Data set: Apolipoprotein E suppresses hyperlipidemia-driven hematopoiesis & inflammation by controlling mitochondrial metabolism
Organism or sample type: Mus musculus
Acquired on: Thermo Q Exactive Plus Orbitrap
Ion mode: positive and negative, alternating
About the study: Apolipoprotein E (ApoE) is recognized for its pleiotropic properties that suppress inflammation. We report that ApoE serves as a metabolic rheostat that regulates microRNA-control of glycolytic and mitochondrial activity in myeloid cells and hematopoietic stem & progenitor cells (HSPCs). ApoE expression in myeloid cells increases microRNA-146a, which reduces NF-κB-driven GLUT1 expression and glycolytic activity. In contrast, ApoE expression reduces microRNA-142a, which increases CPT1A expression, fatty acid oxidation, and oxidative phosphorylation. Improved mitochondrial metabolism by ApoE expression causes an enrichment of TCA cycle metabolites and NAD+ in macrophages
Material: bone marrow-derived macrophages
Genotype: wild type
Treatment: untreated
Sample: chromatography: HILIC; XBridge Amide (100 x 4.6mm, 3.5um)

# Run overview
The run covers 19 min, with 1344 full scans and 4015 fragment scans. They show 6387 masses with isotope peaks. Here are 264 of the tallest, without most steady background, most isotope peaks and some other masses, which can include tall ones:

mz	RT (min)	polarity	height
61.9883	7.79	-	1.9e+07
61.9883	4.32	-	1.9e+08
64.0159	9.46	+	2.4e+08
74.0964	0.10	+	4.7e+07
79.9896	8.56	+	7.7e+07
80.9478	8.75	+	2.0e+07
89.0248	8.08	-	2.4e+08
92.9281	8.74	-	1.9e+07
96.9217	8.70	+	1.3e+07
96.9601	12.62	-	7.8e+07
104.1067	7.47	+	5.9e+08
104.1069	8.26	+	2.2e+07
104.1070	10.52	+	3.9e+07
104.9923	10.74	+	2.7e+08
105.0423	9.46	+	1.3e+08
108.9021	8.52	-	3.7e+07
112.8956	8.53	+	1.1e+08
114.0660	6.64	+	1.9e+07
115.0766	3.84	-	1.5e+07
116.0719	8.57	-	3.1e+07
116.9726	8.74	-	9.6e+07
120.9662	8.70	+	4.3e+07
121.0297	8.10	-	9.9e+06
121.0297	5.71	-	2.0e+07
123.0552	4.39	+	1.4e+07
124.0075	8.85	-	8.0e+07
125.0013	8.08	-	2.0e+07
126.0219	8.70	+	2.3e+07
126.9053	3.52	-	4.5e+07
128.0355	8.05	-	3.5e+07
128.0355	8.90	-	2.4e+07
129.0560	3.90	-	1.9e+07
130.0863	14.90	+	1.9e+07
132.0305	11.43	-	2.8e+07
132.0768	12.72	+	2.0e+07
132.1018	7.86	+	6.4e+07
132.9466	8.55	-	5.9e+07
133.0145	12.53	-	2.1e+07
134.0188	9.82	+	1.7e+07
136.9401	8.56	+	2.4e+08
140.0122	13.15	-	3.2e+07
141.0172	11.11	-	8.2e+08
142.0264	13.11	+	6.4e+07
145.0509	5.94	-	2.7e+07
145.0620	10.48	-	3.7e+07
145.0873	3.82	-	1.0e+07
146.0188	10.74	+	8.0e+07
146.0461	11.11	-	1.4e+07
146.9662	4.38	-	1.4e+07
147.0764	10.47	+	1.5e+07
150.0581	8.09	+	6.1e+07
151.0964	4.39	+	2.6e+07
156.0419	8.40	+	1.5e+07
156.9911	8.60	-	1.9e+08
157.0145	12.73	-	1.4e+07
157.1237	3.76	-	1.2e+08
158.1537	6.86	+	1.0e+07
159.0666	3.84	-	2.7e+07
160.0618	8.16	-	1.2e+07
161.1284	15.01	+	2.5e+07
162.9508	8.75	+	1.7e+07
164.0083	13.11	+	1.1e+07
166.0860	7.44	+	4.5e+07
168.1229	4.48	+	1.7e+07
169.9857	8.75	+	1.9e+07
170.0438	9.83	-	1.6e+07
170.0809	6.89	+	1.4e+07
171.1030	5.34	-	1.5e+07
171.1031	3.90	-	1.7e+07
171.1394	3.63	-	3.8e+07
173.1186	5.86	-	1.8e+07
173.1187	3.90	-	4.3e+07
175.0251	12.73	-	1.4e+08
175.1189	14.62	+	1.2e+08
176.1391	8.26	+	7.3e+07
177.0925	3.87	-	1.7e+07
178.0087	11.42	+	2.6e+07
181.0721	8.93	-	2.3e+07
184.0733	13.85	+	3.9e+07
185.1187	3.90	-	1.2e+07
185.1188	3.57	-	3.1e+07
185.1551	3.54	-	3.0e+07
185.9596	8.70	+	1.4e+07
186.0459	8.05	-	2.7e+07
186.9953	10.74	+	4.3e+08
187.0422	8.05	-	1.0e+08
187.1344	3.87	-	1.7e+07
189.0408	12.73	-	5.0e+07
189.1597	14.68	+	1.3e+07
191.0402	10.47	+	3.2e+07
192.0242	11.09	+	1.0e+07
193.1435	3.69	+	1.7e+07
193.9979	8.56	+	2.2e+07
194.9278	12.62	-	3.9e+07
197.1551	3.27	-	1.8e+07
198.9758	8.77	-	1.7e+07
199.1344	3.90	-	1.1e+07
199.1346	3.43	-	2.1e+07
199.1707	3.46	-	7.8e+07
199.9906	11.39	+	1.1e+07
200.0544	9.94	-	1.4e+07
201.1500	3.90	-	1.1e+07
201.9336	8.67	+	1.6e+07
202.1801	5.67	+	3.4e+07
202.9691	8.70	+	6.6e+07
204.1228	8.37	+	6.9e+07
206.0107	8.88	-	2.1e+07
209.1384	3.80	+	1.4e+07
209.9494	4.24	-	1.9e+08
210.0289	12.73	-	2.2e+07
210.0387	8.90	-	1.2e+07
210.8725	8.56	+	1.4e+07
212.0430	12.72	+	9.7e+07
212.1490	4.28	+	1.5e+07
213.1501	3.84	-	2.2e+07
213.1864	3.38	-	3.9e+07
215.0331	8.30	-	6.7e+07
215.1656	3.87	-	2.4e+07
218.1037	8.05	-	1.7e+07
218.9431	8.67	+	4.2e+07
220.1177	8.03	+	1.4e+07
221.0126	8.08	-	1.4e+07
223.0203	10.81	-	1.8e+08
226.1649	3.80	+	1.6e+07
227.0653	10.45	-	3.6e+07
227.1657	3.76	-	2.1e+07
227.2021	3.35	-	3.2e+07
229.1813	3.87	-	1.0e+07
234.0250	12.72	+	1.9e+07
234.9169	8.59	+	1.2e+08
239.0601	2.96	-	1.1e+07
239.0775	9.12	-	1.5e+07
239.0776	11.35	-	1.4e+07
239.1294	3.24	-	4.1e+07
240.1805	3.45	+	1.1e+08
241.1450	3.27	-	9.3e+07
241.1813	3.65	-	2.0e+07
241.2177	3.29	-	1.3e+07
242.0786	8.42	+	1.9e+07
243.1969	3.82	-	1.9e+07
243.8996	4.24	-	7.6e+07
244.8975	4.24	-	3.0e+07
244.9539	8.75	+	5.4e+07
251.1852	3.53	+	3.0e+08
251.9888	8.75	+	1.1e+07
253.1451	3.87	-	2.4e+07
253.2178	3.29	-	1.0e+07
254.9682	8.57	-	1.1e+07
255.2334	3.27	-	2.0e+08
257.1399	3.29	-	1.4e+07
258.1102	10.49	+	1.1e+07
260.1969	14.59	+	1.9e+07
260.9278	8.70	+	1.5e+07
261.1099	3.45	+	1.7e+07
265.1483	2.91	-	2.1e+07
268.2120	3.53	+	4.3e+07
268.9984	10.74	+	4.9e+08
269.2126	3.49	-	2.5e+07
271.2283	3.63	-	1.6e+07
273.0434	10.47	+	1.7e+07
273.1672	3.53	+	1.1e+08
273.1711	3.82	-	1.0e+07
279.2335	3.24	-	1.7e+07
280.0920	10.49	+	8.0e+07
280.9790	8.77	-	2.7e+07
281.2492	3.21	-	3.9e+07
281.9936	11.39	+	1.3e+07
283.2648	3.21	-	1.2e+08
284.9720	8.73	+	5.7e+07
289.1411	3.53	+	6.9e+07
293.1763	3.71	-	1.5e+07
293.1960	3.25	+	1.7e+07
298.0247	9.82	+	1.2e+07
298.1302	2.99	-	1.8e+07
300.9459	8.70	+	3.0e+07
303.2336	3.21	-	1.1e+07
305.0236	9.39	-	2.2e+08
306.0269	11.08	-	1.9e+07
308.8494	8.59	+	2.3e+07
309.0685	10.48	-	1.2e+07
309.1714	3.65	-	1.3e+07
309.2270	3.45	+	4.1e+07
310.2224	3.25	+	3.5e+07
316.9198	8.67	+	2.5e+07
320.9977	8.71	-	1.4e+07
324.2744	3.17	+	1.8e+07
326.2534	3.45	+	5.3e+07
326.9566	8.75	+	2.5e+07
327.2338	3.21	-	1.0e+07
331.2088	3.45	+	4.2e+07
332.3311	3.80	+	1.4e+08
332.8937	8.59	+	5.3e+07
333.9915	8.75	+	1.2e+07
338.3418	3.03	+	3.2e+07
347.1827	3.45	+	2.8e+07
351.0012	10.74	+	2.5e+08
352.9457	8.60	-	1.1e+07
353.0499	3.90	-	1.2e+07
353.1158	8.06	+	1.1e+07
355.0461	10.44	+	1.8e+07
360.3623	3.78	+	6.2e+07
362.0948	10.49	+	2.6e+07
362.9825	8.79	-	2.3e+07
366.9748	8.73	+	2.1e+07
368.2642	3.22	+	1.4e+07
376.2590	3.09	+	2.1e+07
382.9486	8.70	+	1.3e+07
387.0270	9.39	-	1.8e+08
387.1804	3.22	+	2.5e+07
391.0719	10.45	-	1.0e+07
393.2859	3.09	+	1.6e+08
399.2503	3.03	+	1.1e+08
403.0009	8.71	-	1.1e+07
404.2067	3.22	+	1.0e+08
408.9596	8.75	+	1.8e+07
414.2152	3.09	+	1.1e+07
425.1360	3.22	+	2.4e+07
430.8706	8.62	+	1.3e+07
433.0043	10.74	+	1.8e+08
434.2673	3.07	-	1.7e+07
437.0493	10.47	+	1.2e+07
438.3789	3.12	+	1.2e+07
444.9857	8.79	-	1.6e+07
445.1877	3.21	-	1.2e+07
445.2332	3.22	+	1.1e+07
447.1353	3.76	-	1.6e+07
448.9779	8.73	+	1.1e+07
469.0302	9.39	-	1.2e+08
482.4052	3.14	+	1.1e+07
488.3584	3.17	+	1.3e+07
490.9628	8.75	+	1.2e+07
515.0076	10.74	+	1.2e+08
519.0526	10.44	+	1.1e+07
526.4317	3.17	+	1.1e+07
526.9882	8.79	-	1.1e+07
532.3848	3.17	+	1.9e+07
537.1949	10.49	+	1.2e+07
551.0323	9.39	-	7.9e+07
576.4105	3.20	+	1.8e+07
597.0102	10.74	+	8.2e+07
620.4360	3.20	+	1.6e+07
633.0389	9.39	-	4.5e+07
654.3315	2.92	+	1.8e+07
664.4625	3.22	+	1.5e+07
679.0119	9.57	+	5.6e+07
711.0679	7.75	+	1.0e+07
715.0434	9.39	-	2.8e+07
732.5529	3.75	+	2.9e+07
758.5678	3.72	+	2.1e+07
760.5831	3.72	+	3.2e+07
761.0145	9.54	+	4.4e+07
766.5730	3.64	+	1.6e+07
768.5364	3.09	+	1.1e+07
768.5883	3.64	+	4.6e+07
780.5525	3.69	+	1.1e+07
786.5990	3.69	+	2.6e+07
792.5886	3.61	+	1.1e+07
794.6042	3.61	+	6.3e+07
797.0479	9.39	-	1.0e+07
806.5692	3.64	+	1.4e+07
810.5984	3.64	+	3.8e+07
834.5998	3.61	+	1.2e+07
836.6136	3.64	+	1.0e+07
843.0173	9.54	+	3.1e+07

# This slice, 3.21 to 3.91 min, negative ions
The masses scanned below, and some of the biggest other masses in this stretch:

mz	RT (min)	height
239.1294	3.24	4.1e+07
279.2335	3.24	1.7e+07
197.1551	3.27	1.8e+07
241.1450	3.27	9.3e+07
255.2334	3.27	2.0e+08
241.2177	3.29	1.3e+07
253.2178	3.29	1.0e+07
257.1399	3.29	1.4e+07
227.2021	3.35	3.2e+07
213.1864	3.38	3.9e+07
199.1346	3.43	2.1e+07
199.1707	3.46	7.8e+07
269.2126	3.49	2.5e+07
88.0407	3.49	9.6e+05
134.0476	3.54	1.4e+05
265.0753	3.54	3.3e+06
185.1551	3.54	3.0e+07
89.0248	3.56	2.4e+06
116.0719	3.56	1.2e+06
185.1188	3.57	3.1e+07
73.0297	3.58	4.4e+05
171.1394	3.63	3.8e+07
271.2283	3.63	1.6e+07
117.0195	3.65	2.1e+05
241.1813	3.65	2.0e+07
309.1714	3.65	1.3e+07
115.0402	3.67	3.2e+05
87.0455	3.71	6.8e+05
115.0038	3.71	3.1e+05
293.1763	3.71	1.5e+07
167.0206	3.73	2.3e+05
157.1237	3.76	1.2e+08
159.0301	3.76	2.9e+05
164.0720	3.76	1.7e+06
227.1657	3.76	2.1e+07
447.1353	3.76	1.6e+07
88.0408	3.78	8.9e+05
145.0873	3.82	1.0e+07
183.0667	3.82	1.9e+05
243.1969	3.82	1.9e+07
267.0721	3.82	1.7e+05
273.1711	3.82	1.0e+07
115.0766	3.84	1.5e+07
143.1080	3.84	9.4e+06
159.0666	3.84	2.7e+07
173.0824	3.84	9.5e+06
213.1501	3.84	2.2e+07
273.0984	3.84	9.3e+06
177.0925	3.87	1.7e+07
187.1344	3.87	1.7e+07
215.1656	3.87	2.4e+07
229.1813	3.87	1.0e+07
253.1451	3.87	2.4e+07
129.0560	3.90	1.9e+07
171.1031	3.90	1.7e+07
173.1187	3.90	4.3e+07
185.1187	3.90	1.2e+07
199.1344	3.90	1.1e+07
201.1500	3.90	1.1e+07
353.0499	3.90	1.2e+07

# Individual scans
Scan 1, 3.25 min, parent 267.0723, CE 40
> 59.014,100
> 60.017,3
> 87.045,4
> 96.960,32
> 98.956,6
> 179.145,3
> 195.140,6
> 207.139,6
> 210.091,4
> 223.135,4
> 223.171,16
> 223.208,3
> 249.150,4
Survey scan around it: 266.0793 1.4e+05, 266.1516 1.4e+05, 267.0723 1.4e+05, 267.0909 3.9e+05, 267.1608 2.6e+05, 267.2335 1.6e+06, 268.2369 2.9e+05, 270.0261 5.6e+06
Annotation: Tentative composition C9H15O9-. This spectrum alone may not be enough to confirm it. Confidence 0.79. The spectrum may be mixed.
Peak formulas, by exact mass:
  59.014 C2H3O2-
  87.045 C4H7O2-
Candidates for C8H14O7 [M+HCOO]-, with the chance of each:
  0.09 CC(=O)OCC1OC(O)C(O)C(O)C1O
  0.04 CC(=O)OC(CO)C(O)C(O)C(O)C=O
  0.03 6-O-Acetylglucose, CC(=O)OCC(O)C(O)C(O)C(O)C=O
  0.03 (2,4,5,6-tetrahydroxy-1-oxohexan-3-yl) acetate, CC(=O)OC(C(O)C=O)C(O)C(O)CO
  0.03 [2,4,5-trihydroxy-6-(hydroxymethyl)oxan-3-yl] acetate, CC(=O)OC1C(O)OC(CO)C(O)C1O
  0.78 not listed

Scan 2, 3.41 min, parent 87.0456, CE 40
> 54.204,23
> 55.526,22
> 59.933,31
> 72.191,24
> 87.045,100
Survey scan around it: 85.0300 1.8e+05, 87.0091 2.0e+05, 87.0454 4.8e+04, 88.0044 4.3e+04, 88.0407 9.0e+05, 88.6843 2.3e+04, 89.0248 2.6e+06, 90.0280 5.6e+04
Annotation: Tentative composition C4H7O2-. May be an in-source fragment. The spectrum may be mixed.

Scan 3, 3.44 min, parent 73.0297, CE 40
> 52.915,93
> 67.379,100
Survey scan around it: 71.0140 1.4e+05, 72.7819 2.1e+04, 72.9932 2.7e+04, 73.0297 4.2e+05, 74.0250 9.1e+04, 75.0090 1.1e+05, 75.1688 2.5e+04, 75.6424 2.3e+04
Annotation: Ion formula C3H5O2-; adduct and structure open. May be an in-source fragment. Some main peaks are unassigned, so the spectrum may be mixed.

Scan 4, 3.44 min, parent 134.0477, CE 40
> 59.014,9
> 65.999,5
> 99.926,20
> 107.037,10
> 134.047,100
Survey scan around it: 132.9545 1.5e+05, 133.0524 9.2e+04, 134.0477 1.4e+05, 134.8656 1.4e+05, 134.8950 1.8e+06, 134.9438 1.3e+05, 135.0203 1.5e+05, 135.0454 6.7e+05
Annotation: Ion formula C5H4N5-; adduct and structure open.

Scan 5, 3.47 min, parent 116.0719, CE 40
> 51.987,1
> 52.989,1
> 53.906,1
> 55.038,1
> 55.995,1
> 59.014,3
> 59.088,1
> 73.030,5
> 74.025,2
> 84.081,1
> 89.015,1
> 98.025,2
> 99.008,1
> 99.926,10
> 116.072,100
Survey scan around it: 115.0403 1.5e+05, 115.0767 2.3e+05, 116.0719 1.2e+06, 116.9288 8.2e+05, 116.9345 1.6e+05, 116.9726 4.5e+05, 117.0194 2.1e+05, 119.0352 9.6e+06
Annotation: Ion formula C5H10NO2-; adduct and structure open. A better scan would help confirm this.

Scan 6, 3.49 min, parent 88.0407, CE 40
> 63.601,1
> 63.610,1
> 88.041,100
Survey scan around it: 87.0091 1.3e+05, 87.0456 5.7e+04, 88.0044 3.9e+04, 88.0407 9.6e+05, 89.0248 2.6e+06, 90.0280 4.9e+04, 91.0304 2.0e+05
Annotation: Tentative composition C3H6NO2-. A better scan would help confirm this.

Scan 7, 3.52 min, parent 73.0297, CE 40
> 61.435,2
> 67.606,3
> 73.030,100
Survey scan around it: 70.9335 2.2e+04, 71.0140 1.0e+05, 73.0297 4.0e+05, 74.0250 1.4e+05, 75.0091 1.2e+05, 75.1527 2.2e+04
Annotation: Tentative composition C3H5O2-. A better scan would help confirm this.

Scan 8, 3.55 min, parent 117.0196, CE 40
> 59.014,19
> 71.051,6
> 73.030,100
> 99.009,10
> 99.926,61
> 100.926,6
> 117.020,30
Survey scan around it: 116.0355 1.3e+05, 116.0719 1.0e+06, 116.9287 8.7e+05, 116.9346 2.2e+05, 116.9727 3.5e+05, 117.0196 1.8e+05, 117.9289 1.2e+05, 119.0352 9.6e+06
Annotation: Ion formula C4H5O4-; adduct and structure open. Confidence 1.00.
Peak formulas, by exact mass:
  59.014 C2H3O2-
  73.030 C3H5O2-
  99.009 C4H3O3-
  117.020 precursor

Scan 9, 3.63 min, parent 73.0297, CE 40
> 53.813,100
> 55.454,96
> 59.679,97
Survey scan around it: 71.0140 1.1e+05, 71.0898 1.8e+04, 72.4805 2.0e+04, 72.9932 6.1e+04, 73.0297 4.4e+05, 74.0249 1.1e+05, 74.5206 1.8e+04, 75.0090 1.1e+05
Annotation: Tentative composition C3H5O2-. A better scan would help confirm this. Some main peaks are unassigned, so the spectrum may be mixed.

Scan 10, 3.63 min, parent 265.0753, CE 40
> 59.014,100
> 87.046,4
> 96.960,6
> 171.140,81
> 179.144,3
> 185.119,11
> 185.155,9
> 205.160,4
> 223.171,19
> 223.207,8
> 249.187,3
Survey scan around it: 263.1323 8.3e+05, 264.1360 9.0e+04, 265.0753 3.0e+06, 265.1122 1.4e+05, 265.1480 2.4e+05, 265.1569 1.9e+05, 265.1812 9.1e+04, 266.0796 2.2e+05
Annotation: Precursor loses SO3 to 185.119. By mass alone: 59.014 C2H3O2-.

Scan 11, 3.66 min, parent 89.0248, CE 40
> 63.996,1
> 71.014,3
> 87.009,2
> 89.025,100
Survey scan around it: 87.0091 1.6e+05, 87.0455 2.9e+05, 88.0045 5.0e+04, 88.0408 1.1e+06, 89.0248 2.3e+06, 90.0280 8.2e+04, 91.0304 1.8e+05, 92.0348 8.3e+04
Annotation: Likely formula C3H6O3 ([M-H]-, ion C3H5O3-).

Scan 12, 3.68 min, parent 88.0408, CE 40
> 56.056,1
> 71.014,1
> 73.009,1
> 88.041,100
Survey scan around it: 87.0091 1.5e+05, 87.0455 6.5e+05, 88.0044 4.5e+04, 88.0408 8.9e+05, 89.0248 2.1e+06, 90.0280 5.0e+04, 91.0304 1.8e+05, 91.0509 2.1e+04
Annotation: Likely formula C3H7NO2 ([M-H]-, ion C3H6NO2-).

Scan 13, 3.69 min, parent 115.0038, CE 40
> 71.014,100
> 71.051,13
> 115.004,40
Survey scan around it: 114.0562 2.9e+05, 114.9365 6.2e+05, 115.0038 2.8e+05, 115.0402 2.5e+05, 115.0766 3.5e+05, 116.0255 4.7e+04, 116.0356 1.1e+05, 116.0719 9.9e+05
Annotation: Ion formula C4H3O4-; adduct and structure open. Confidence 1.00.
Peak formulas, by exact mass:
  71.014 C3H3O2-
  115.004 precursor

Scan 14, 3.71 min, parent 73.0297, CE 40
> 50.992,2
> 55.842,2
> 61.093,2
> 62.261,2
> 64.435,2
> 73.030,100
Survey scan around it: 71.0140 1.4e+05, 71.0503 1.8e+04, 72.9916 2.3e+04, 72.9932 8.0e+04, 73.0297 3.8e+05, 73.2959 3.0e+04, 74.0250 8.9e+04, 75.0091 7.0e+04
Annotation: Tentative composition C3H5O2-. A better scan would help confirm this.

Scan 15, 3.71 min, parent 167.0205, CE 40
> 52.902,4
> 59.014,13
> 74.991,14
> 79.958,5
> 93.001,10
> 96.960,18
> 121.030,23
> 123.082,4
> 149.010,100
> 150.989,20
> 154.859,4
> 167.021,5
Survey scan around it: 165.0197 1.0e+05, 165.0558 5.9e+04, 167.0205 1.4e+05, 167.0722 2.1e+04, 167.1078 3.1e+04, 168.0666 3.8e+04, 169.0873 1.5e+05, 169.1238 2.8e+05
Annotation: Precursor loses H2O to 149.010. Tentative formulas, best first: C5H11O2S2- 0.61; C5H3N4O3- 0.38. Under C5H11O2S2-: fragments: 150.989 C4H7O2S2-, 149.010 C5H9OS2-, 93.001 C2H5O2S-, 74.991 C2H3OS-, 59.014 C2H3O2-.

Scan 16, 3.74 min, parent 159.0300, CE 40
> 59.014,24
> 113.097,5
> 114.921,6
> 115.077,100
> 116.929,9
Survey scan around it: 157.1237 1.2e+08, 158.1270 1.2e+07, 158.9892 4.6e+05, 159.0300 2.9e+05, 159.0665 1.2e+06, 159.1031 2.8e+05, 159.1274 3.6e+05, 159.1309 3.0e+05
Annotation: Ion formula C6H7O5-; adduct and structure open. Some main peaks are unassigned, so the spectrum may be mixed. The spectrum may be mixed.

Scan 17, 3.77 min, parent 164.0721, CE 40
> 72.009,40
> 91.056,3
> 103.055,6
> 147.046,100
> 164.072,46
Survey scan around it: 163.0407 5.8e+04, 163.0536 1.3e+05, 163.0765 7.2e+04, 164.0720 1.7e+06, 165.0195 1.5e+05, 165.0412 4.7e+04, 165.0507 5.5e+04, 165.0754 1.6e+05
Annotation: [M-H]- of C9H11NO2; best candidate, uncertain: Phenylalanine, NC(Cc1ccccc1)C(=O)O. Confidence 0.60. Class: Carboxylic acids and derivatives.
Peak formulas, by exact mass:
  72.009 C2H2NO2-
  103.055 C8H7-
  147.046 C9H7O2-
  164.072 precursor
Candidates for C9H11NO2 [M-H]-, with the chance of each:
  0.60 Phenylalanine, NC(Cc1ccccc1)C(=O)O
  0.40 not listed

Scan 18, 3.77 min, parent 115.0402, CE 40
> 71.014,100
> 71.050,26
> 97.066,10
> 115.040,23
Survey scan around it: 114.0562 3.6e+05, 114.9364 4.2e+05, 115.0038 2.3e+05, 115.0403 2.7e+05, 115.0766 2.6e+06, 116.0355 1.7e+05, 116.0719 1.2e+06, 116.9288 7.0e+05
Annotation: Ion formula C5H7O3-; adduct and structure open. Confidence 0.99.
Peak formulas, by exact mass:
  71.014 C3H3O2-
  71.050 C4H7O-
  115.040 precursor

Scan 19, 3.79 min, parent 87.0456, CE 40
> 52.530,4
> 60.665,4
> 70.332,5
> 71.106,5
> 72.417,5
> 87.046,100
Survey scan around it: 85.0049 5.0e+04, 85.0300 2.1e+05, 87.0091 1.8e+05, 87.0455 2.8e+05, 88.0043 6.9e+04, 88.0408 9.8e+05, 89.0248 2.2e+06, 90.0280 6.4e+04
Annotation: Tentative composition C4H7O2-. May be an in-source fragment.

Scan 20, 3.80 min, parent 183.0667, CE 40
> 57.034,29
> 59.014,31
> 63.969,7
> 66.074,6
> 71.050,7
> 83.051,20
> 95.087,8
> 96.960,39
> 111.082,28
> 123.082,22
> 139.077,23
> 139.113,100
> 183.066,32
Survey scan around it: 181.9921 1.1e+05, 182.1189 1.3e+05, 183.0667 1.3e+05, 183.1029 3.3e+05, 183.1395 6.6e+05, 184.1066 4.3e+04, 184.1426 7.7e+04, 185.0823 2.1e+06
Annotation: Tentative composition C9H11O4-. A better scan would help confirm this. Confidence 0.79. The spectrum may be mixed.
Peak formulas, by exact mass:
  57.034 C3H5O-
  59.014 C2H3O2-
  71.050 C4H7O-
  83.051 C5H7O-
  95.087 C7H11-
  111.082 C7H11O-
  139.077 C8H11O2-
  183.066 precursor
Candidates for C9H12O4 [M-H]-, with the chance of each:
  0.14 4-methylidene-5-oxo-2-propyloxolane-3-carboxylic acid, C=C1C(=O)OC(CCC)C1C(=O)O
  0.07 CCCC1OC(=O)C(C)=C1C(=O)O
  0.04 4-methylidene-5-oxo-3-propyloxolane-2-carboxylic acid, C=C1C(=O)OC(C(=O)O)C1CCC
  0.75 not listed

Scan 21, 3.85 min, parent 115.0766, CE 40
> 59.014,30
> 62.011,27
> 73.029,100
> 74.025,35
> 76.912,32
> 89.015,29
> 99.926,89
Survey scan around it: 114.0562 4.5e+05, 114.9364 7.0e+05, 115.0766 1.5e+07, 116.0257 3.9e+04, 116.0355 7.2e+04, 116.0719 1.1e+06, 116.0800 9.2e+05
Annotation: Likely formula C6H12O2 ([M-H]-, ion C6H11O2-). Some main peaks are unassigned, so the spectrum may be mixed.

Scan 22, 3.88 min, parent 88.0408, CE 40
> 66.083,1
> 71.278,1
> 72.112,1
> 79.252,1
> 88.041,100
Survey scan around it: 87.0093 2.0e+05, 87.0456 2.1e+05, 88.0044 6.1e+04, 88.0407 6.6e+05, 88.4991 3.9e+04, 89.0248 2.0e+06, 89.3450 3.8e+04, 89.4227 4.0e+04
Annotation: Tentative composition C3H6NO2-. A better scan would help confirm this.

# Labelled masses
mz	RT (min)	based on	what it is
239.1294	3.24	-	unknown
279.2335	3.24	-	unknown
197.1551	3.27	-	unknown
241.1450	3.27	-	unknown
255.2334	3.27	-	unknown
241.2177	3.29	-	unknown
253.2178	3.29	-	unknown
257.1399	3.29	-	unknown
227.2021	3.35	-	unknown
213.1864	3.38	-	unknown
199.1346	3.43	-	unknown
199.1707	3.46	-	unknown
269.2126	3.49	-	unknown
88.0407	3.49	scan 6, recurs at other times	tentatively C3H6NO2- (perhaps background, or a peak's tail)
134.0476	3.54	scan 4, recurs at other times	probably C5H4N5- (perhaps background, or a peak's tail)
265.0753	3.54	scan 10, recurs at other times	unknown (perhaps background, or a peak's tail)
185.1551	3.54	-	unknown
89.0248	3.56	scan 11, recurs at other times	probably C3H6O3 [M-H]- (perhaps background, or a peak's tail)
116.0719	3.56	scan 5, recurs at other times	probably C5H10NO2- (perhaps background, or a peak's tail)
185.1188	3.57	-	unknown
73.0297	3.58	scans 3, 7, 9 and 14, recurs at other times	probably C3H5O2- (the spectrum may be mixed) (perhaps background, or a peak's tail)
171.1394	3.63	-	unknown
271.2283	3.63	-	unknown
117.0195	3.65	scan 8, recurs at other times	C4H5O4- (perhaps background, or a peak's tail)
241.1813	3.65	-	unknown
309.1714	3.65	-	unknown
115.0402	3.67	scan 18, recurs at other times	C5H7O3- (perhaps background, or a peak's tail)
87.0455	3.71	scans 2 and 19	tentatively C4H7O2- (the spectrum may be mixed)
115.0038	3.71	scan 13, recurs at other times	C4H3O4- (perhaps background, or a peak's tail)
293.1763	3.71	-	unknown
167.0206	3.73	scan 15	unknown
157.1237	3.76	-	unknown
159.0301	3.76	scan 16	probably C6H7O5- (the spectrum may be mixed)
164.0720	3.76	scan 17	tentatively Phenylalanine, C9H11NO2 [M-H]-
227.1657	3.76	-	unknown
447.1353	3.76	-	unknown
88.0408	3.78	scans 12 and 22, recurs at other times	probably C3H7NO2 [M-H]- (perhaps background, or a peak's tail)
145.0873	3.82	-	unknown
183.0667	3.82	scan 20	tentatively C9H11O4- (the spectrum may be mixed)
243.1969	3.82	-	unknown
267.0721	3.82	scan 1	tentatively C9H15O9- (the spectrum may be mixed)
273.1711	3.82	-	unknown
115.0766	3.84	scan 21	probably C6H12O2 [M-H]- (the spectrum may be mixed)
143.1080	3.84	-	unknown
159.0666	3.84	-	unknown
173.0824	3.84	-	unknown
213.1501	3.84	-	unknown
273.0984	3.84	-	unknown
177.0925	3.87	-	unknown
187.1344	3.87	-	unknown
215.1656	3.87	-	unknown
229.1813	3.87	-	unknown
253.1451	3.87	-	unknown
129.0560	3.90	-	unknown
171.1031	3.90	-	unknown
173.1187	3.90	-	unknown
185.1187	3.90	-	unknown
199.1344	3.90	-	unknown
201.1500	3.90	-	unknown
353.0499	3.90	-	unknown